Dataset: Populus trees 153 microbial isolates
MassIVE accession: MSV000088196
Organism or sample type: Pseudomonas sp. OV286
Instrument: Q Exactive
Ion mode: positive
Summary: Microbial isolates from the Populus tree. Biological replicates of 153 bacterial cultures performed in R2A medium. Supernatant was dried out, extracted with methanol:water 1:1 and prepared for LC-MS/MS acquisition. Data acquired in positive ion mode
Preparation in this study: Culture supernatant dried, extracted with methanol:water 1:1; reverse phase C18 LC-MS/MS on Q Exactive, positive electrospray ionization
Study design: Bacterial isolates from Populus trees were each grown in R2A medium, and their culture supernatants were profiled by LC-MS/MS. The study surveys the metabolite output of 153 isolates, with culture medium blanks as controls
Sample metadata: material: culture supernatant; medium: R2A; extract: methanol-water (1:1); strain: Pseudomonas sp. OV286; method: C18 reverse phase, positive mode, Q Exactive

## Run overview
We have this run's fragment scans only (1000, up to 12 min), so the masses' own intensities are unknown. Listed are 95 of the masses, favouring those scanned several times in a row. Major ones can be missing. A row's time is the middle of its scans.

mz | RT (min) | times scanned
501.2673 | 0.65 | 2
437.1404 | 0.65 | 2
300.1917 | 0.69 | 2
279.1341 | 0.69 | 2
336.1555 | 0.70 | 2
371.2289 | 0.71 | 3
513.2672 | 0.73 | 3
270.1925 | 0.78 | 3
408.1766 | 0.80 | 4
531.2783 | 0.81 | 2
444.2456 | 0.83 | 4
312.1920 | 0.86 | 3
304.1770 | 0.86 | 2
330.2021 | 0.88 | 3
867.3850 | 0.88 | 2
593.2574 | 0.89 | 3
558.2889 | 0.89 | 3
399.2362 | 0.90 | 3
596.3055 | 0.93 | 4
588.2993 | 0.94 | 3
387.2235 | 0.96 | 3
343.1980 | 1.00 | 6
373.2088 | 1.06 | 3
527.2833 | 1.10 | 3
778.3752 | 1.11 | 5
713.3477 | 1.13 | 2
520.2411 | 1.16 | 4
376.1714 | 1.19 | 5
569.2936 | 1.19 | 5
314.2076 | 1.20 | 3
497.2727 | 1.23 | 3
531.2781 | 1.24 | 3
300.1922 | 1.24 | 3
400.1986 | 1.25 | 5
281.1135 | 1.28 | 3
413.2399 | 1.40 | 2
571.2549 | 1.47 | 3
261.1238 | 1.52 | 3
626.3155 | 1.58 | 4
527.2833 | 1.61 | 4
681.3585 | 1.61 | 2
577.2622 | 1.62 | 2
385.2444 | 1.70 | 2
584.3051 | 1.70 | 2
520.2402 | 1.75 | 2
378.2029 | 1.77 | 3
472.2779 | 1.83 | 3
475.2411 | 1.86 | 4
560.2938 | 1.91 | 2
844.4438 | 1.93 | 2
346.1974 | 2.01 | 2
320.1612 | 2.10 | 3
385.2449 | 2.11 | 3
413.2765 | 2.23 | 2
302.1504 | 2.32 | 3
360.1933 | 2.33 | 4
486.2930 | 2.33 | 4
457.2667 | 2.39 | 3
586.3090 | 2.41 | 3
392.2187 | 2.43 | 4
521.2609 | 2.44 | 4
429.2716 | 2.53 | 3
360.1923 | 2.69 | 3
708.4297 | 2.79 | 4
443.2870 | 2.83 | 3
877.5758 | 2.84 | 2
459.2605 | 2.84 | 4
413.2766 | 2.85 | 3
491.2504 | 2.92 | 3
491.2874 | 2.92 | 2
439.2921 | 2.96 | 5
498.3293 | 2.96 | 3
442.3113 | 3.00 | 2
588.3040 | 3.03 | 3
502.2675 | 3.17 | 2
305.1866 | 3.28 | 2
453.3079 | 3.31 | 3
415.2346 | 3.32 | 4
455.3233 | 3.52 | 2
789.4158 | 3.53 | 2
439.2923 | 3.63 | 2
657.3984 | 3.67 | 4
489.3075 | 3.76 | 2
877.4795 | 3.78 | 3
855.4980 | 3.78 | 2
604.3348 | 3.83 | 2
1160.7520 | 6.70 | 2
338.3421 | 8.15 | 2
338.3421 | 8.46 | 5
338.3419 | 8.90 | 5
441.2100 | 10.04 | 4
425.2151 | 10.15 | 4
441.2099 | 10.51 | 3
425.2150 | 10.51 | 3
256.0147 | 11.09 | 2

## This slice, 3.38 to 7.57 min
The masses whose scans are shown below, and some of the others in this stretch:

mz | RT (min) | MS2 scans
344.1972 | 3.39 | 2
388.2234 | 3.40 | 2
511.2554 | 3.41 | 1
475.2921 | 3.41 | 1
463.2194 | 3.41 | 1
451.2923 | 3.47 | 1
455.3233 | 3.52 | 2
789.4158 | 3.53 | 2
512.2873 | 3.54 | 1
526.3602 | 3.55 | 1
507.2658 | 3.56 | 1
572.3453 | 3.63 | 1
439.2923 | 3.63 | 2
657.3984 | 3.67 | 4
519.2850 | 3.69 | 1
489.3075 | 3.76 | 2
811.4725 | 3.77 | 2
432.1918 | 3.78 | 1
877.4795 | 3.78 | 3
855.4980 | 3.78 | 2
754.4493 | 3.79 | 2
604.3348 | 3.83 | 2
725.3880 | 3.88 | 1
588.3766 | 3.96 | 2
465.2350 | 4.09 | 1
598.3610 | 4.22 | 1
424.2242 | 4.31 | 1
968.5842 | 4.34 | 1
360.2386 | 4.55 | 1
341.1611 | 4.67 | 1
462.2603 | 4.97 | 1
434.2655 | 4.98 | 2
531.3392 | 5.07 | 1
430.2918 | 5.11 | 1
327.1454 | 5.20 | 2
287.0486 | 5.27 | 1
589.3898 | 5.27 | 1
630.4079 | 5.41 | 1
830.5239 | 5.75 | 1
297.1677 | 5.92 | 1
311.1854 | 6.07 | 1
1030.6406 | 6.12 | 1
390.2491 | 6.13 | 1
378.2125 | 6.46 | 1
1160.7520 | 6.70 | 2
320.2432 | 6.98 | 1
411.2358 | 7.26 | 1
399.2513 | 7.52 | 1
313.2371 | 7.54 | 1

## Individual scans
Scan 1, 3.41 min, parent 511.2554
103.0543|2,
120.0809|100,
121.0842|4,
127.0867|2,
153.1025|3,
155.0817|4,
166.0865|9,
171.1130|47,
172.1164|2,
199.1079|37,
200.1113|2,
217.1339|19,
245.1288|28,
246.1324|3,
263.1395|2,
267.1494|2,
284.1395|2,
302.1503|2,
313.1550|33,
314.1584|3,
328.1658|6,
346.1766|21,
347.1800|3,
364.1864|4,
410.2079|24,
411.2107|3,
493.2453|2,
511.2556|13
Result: C27H35N4O6+; most likely C27H34N4O6 as [M+H]+. No structure assigned. Confidence 1.00. Class: Polypeptides.
Ranked candidates for C27H34N4O6 [M+H]+:
CC(O)C(N)C(=O)N1CCCC1C(=O)NC(Cc1ccccc1)C(=O)NC(Cc1ccccc1)C(=O)O (in silico), p=0.19
none of these, p=0.81

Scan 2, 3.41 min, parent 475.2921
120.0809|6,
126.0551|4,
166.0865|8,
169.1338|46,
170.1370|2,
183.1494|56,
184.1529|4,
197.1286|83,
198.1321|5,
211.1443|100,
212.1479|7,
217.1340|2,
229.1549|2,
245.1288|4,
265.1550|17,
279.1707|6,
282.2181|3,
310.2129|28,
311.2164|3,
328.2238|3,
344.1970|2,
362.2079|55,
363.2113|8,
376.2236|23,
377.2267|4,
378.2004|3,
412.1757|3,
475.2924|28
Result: C25H39N4O5+; most likely C25H38N4O5 as [M+H]+. No structure assigned. Confidence 0.97. Class: Polypeptides.
Ranked candidates for C25H38N4O5 [M+H]+:
CC(C)CC(N)C(=O)N1CCCC1C(=O)NC(C(=O)NC(Cc1ccccc1)C(=O)O)C(C)C (in silico), p=0.09
CCC(C)C(N)C(=O)N1CCCC1C(=O)NC(C(=O)NC(Cc1ccccc1)C(=O)O)C(C)C (in silico), p=0.08
none of these, p=0.83

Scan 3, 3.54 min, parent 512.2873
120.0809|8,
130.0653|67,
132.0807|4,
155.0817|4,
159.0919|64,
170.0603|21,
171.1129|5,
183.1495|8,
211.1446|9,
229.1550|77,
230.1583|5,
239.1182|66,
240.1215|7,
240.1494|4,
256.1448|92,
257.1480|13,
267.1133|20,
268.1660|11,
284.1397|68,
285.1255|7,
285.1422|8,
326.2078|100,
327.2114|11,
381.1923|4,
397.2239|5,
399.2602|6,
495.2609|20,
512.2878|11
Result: C27H38N5O5+; most likely C27H37N5O5 as [M+H]+. No structure assigned. Confidence 0.99. Class: Polypeptides.

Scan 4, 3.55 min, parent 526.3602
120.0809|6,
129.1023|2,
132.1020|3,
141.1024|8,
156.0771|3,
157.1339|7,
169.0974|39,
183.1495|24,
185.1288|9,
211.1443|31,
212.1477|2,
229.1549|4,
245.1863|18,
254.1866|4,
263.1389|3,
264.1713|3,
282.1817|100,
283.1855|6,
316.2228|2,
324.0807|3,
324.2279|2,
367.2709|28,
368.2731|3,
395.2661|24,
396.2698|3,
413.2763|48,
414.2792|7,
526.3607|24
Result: C26H48N5O6+; most likely C26H47N5O6 as [M+H]+. No structure assigned. Confidence 0.95. Class: Polypeptides.
Ranked candidates for C26H47N5O6 [M+H]+:
CC(C)CC(N)C(=O)N1CCCC1C(=O)NC(C)C(=O)NC(CC(C)C)C(=O)NC(CC(C)C)C(=O)O, p=0.12
none of these, p=0.88

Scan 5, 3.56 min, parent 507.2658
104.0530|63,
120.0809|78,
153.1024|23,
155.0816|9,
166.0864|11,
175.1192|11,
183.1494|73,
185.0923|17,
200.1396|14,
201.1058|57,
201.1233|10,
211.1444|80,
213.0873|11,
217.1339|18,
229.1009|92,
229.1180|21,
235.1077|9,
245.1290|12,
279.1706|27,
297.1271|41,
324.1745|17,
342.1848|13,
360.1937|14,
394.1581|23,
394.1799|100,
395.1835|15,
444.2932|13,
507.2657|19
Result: Fragments with one fitting formula: 155.0816 C7H11N2O2+, 153.1024 C8H13N2O+.

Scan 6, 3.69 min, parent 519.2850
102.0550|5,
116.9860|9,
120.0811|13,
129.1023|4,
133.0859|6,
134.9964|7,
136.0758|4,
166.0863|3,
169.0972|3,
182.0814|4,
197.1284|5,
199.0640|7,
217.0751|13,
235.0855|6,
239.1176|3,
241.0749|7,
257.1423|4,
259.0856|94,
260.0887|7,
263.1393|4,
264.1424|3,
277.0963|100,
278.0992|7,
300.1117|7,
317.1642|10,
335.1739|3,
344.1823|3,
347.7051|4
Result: Fragments with one fitting formula: 133.0859 C6H13O3+.

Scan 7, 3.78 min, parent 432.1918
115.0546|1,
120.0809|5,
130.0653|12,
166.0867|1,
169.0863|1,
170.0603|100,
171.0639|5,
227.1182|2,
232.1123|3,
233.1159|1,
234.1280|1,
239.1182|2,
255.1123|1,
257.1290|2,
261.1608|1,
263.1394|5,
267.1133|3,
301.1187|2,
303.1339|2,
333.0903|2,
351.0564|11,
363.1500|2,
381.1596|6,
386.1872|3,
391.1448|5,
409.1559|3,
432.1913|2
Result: Tentative composition C25H26N3O4+. Confidence 0.69.

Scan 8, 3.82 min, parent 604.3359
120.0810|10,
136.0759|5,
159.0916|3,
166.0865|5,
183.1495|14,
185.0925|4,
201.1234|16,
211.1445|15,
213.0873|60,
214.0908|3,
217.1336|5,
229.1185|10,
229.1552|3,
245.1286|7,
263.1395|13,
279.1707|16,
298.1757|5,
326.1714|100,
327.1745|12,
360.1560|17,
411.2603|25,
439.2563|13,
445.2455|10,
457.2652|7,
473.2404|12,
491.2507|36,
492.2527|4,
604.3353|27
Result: C30H46N5O8+; most likely C30H45N5O8 as [M+H]+. No structure assigned. Confidence 0.98.

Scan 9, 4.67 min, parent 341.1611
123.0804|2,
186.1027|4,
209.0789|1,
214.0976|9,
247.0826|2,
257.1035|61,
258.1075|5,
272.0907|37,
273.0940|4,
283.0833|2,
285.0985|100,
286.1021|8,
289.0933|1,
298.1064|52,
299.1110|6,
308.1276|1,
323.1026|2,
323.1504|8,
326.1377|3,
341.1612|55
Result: Tentative composition C18H21N4O3+. Confidence 0.65.

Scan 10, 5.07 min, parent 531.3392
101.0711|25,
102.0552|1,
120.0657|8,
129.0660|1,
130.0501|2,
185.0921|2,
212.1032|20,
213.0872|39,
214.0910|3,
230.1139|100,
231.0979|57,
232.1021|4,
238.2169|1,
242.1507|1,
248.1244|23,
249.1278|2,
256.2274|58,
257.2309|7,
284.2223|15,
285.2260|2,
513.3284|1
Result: The ion is C25H47N4O8+. Confidence 0.99. Class: Polypeptides.

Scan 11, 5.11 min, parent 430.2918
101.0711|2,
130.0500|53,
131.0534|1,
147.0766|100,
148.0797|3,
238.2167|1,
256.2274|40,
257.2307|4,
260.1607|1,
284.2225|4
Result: C21H40N3O6+; most likely C21H39N3O6 as [M+H]+. No structure assigned. Confidence 0.92.

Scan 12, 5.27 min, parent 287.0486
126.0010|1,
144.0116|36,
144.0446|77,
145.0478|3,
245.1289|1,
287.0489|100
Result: C14H11N2O3S+; most likely C14H10N2O3S as [M+H]+. No structure assigned. Confidence 0.97. Class: Indoles and derivatives.
Ranked candidates for C14H10N2O3S [M+H]+:
methyl 2-(1H-indole-3-carbonyl)-1,3-thiazole-4-carboxylate, COC(=O)c1csc(C(=O)c2c[nH]c3ccccc23)n1, p=0.07
Cc1sc(C(=O)c2c[nH]c3ccccc23)nc1C(=O)O, p=0.05
O=C(O)c1csc(CC(=O)c2c[nH]c3ccccc23)n1 (in silico), p=0.05
O=C(O)Cc1csc(C(=O)c2c[nH]c3ccccc23)n1 (in silico), p=0.03
none of these, p=0.80

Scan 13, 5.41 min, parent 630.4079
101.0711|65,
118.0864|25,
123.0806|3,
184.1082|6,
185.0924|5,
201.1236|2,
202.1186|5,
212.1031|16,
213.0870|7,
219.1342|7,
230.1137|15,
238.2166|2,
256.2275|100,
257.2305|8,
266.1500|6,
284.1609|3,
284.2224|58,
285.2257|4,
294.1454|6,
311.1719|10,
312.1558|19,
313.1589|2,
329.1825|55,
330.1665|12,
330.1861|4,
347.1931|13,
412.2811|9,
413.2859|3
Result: Fragments with one fitting formula: 118.0864 C5H12NO2+, 101.0711 C4H9N2O+. Formula candidates: C33H57N3NaO7+, score 0.61; C30H56N5O9+, score 0.21. If right, neutral C33H57N3O7, [M+Na]+.

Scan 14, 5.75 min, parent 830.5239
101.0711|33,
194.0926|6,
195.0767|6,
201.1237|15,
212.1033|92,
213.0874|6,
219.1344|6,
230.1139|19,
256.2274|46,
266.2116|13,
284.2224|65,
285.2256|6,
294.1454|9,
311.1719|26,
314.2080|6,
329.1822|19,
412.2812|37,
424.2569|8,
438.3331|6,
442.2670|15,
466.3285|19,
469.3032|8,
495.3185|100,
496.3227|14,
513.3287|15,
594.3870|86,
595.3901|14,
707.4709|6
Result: Fragments with one fitting formula: 101.0711 C4H9N2O+.

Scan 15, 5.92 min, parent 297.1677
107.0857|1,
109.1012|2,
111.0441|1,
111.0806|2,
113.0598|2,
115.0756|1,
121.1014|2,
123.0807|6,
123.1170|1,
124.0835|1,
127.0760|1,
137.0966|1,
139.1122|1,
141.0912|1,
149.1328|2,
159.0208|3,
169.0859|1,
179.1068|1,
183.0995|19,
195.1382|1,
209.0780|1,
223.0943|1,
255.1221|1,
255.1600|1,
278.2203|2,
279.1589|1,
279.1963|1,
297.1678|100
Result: Tentative composition C14H26NaO5+. Confidence 0.66.

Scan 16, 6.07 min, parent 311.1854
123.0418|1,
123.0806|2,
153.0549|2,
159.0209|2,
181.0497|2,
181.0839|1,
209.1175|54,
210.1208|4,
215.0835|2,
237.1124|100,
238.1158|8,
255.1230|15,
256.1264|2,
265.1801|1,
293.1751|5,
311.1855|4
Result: Tentative composition C17H27O5+. Confidence 0.83.

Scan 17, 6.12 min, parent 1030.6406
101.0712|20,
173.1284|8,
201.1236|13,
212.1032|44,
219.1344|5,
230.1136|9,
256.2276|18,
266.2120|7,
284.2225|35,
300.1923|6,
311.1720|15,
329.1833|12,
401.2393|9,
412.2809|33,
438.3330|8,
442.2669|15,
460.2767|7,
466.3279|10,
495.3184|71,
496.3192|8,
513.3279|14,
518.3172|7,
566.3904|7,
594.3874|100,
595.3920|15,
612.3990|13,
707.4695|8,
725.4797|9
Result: Fragments with one fitting formula: 173.1284 C8H17N2O2+, 101.0712 C4H9N2O+.

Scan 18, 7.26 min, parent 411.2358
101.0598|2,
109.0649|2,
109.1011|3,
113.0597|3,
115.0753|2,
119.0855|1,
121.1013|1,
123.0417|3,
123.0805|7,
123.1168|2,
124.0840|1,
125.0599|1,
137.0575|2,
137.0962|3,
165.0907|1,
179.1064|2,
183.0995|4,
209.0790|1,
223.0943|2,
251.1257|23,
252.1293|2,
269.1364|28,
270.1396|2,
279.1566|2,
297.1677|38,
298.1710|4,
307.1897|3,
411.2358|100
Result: Tentative composition C20H36NaO7+. Confidence 0.78.

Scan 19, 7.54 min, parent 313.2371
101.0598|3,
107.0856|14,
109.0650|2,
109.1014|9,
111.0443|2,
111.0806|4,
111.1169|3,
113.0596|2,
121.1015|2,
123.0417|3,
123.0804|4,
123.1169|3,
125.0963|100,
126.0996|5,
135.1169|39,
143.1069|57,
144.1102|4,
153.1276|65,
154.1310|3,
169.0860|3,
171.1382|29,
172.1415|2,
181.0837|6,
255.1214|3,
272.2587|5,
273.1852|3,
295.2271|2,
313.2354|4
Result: C18H33O4+; most likely C18H32O4 as [M+H]+. No structure assigned. Confidence 0.70.

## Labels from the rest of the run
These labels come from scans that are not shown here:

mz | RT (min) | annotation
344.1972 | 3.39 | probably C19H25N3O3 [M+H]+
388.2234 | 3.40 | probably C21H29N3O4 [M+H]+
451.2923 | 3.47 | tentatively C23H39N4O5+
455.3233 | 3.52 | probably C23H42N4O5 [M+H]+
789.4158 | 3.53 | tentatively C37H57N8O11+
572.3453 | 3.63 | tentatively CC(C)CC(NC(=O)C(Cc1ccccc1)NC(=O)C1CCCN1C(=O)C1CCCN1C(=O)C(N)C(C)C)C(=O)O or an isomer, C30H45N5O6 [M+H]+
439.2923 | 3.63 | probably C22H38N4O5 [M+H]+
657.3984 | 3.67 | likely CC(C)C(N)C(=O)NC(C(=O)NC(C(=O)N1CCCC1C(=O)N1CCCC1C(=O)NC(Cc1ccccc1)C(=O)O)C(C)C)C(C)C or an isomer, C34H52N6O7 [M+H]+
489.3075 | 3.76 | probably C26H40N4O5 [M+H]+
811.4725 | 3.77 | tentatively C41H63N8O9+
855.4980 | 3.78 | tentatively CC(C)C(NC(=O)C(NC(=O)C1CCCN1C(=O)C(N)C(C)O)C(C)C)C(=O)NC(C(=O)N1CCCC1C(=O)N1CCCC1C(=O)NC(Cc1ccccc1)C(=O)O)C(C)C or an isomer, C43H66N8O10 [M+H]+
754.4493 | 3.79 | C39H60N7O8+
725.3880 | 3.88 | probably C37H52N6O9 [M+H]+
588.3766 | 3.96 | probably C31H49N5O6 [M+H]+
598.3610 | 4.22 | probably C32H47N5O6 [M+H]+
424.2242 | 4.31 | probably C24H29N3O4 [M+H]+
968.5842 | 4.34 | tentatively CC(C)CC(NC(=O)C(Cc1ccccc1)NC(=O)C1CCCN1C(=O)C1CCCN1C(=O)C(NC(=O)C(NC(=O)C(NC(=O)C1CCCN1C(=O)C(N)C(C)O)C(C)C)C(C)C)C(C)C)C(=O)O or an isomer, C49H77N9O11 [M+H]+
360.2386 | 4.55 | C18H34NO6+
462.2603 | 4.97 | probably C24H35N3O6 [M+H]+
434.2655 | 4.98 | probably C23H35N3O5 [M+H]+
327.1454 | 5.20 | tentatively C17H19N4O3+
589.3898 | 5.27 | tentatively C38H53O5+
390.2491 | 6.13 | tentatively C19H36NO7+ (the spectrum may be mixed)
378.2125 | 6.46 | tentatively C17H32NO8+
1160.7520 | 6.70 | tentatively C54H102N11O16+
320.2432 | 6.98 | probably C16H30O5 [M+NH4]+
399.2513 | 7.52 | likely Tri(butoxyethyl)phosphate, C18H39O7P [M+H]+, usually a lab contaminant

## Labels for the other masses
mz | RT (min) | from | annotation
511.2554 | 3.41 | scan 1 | probably C27H34N4O6 [M+H]+
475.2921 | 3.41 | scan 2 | probably C25H38N4O5 [M+H]+
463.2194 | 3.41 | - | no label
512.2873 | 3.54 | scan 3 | probably C27H37N5O5 [M+H]+
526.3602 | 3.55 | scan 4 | probably C26H47N5O6 [M+H]+
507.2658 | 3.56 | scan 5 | no label
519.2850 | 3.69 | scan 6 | no label
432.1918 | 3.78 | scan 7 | tentatively C25H26N3O4+
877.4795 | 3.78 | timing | probably [M+Na]+ of the molecule that gives 855.4980 (C43H66N8O10)
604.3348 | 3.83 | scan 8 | probably C30H45N5O8 [M+H]+
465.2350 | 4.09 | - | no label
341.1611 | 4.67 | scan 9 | tentatively C18H21N4O3+
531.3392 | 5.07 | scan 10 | C25H47N4O8+
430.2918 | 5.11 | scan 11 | probably C21H39N3O6 [M+H]+
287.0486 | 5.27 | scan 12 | probably C14H10N2O3S [M+H]+
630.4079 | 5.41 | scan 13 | no label
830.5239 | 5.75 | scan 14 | no label
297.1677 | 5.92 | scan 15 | tentatively C14H26NaO5+
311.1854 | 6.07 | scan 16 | tentatively C17H27O5+
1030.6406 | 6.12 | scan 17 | no label
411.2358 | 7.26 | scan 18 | tentatively C20H36NaO7+
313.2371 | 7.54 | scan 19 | probably C18H32O4 [M+H]+

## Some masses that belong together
- At 3.78 min, 2 masses probably come from one molecule, tentatively CC(C)C(NC(=O)C(NC(=O)C1CCCN1C(=O)C(N)C(C)O)C(C)C)C(=O)NC(C(=O)N1CCCC1C(=O)N1CCCC1C(=O)NC(Cc1ccccc1)C(=O)O)C(C)C or an isomer (C43H66N8O10): 855.4980 [M+H]+ and 877.4795 [M+Na]+.